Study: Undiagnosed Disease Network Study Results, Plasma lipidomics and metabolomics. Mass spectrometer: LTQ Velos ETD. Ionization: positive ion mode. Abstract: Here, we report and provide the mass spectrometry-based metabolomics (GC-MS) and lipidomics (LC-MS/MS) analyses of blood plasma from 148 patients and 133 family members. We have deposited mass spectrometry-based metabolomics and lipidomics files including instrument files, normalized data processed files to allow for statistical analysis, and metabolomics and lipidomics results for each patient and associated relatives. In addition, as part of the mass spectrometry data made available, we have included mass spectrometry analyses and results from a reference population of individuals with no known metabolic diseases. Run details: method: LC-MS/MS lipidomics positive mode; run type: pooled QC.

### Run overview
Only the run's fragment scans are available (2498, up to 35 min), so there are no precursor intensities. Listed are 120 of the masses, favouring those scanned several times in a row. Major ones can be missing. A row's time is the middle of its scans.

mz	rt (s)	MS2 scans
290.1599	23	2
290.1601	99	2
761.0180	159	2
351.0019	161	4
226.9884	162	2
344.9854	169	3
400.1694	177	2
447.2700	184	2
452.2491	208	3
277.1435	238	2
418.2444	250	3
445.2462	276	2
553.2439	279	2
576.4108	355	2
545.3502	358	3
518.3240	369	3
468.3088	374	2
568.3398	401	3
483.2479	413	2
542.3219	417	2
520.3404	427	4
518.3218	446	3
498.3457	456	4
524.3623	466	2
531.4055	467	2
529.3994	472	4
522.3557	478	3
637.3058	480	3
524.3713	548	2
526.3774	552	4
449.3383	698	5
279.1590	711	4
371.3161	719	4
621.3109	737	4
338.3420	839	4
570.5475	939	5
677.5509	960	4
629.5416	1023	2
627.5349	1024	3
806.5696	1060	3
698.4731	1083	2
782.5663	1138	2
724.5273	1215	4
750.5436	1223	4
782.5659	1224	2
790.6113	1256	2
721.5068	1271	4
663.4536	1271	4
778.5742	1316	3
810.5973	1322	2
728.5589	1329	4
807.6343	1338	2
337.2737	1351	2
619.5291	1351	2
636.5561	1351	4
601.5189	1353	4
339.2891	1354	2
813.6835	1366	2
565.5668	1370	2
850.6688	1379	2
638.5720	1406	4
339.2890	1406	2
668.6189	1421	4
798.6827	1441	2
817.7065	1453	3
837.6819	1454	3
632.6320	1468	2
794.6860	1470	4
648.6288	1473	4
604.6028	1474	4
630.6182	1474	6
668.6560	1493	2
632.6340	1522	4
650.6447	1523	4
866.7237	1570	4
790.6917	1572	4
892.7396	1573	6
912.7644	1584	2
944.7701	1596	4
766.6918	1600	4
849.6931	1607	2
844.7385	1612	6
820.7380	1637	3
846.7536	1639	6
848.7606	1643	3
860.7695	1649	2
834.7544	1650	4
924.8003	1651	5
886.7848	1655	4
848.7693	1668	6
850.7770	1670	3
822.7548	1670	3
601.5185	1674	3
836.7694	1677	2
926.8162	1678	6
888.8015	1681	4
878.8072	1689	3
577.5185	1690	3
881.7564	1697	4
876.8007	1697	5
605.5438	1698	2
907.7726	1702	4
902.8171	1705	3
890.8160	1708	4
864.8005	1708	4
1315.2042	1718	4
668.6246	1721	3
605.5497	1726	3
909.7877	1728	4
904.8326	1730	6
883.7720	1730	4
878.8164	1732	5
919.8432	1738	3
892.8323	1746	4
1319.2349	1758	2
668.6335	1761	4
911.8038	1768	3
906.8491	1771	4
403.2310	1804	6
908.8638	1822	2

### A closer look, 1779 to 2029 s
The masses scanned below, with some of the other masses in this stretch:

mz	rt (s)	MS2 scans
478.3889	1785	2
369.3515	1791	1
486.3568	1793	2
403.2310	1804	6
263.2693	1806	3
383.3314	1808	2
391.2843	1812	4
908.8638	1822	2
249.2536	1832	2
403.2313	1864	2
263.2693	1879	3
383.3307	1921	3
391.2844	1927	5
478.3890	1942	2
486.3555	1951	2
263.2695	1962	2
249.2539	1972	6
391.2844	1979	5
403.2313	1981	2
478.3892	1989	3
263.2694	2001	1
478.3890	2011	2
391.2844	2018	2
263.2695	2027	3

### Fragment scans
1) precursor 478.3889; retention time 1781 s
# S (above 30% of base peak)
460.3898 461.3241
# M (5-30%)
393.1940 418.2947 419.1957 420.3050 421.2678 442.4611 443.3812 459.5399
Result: Tentative composition C29H52NO4+. A better scan would help confirm this.

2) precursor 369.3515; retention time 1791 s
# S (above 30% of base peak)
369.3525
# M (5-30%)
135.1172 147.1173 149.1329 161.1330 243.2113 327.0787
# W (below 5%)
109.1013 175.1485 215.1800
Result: Tentatively Cholesterol, CC(C)CCCC(C)C1CCC2C3CC=C4CC(O)CCC4(C)C3CCC12C (C27H46O, [M+H-H2O]+). Estimated probability 0.60. Class: Steroids and steroid derivatives.
Possible structures for C27H46O [M+H-H2O]+ (probability): Cholesterol, CC(C)CCCC(C)C1CCC2C3CC=C4CC(O)CCC4(C)C3CCC12C, p=60%; other, p=40%
Fragment ions: 109.1013 = C8H13+; 135.1172 = C10H15+; 147.1173 = C11H15+; 149.1329 = C11H17+; 161.1330 = C12H17+; 175.1485 = C13H19+; 215.1800 = C16H23+; 243.2113 = C18H27+; 369.3525 = precursor

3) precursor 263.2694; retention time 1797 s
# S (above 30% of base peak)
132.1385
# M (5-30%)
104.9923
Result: Tentative composition C14H35N2O2+. Estimated probability 0.74.
Fragment ions: 132.1385 = C7H18NO+

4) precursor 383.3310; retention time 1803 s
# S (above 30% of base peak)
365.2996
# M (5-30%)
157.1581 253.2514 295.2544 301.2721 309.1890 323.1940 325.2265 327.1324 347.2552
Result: Tentative composition C27H43O+. A better scan would help confirm this.

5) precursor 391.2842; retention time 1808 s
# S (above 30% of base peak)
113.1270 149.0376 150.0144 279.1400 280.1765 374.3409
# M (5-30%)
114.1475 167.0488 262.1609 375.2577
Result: Tentative composition C24H39O4+. A better scan would help confirm this. Some main peaks are unassigned, so the spectrum may be mixed.

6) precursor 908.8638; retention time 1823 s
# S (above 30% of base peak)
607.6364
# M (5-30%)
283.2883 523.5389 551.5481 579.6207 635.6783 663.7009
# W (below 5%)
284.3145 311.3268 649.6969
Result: Tentative composition C57H114NO6+.

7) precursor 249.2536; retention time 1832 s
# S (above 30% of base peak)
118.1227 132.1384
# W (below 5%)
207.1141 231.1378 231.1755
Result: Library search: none. No formula scored well. Fragments with one fitting formula: 132.1384 C7H18NO+, 118.1227 C6H16NO+.

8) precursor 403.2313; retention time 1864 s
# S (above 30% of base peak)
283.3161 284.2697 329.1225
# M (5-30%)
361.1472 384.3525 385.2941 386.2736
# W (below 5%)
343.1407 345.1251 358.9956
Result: Tentative composition C20H35O8+. A better scan would help confirm this. Some main peaks are unassigned, so the spectrum may be mixed.

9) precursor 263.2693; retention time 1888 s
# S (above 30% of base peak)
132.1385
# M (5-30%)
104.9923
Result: Tentative composition C14H35N2O2+. Estimated probability 0.74.
Fragment ions: 132.1385 = C7H18NO+

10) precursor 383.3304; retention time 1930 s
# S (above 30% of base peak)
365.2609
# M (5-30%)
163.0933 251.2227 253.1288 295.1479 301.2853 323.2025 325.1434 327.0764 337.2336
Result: Tentative composition C27H43O+. A better scan would help confirm this.

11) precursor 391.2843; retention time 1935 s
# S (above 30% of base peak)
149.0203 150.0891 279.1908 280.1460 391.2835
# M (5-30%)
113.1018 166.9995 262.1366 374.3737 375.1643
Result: The ion is C24H39O4+. A better scan would help confirm this. Some main peaks are unassigned, so the spectrum may be mixed.

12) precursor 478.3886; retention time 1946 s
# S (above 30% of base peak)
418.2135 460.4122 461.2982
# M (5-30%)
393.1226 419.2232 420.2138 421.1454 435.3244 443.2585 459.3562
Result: Tentative composition C29H52NO4+. A better scan would help confirm this.

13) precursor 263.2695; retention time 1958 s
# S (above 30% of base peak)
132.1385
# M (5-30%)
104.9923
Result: Tentative composition C14H35N2O2+. Estimated probability 0.74.
Fragment ions: 132.1385 = C7H18NO+

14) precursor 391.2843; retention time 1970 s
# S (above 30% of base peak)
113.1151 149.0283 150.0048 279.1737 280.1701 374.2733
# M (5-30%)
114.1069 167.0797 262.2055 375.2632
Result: Tentative composition C24H39O4+. Some main peaks are unassigned, so the spectrum may be mixed.

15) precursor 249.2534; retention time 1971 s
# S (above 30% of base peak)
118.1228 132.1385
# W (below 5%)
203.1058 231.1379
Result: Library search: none. No formula scored well. Fragments with one fitting formula: 132.1385 C7H18NO+, 118.1228 C6H16NO+.

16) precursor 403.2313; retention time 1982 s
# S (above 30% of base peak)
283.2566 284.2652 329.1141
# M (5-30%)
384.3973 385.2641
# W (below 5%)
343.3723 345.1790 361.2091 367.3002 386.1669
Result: Tentative composition C20H35O8+. A better scan would help confirm this. Some main peaks are unassigned, so the spectrum may be mixed.

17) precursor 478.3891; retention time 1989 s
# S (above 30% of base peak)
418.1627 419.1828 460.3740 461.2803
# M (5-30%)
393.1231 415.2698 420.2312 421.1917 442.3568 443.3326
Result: Tentative composition C29H52NO4+.

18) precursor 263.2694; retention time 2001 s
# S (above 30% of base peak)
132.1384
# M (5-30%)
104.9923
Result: Tentative composition C14H35N2O2+. Estimated probability 0.74.
Fragment ions: 132.1384 = C7H18NO+

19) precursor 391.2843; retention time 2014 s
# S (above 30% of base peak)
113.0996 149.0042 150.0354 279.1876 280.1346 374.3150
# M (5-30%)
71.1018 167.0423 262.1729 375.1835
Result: Tentative composition C24H39O4+. A better scan would help confirm this. Some main peaks are unassigned, so the spectrum may be mixed.

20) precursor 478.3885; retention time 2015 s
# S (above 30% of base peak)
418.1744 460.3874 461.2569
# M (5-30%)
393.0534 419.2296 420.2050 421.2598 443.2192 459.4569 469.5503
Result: Tentative composition C29H52NO4+. A better scan would help confirm this.

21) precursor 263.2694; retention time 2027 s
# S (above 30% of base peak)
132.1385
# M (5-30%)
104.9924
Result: Tentative composition C14H35N2O2+. Estimated probability 0.74.
Fragment ions: 132.1385 = C7H18NO+

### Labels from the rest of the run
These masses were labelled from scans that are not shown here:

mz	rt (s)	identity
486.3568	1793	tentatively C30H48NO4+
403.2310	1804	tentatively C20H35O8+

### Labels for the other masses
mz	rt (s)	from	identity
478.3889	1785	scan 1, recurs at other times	tentatively C29H52NO4+ (perhaps background, or a peak's tail)
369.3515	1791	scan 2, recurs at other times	tentatively Cholesterol, C27H46O [M+H-H2O]+ (perhaps background, or a peak's tail)
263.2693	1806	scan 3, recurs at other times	tentatively C14H35N2O2+ (perhaps background, or a peak's tail)
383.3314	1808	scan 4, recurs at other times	tentatively C27H43O+ (perhaps background, or a peak's tail)
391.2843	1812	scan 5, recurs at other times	tentatively C24H39O4+ (the spectrum may be mixed) (perhaps background, or a peak's tail)
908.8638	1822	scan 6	tentatively C57H114NO6+
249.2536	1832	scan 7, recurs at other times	no label (perhaps background, or a peak's tail)
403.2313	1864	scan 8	tentatively C20H35O8+ (the spectrum may be mixed)
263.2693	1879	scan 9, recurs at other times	tentatively C14H35N2O2+ (perhaps background, or a peak's tail)
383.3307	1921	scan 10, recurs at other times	tentatively C27H43O+ (perhaps background, or a peak's tail)
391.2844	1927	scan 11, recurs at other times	probably C24H39O4+ (the spectrum may be mixed) (perhaps background, or a peak's tail)
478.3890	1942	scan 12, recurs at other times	tentatively C29H52NO4+ (perhaps background, or a peak's tail)
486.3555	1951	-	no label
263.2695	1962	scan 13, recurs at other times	tentatively C14H35N2O2+ (perhaps background, or a peak's tail)
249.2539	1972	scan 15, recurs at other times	no label (perhaps background, or a peak's tail)
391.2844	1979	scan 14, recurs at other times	tentatively C24H39O4+ (the spectrum may be mixed) (perhaps background, or a peak's tail)
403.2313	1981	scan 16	tentatively C20H35O8+ (the spectrum may be mixed)
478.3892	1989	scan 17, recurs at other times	tentatively C29H52NO4+ (perhaps background, or a peak's tail)
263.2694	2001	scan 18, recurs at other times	tentatively C14H35N2O2+ (perhaps background, or a peak's tail)
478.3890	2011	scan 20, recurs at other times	tentatively C29H52NO4+ (perhaps background, or a peak's tail)
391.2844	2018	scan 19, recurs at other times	tentatively C24H39O4+ (the spectrum may be mixed) (perhaps background, or a peak's tail)
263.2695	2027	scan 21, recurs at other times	tentatively C14H35N2O2+ (perhaps background, or a peak's tail)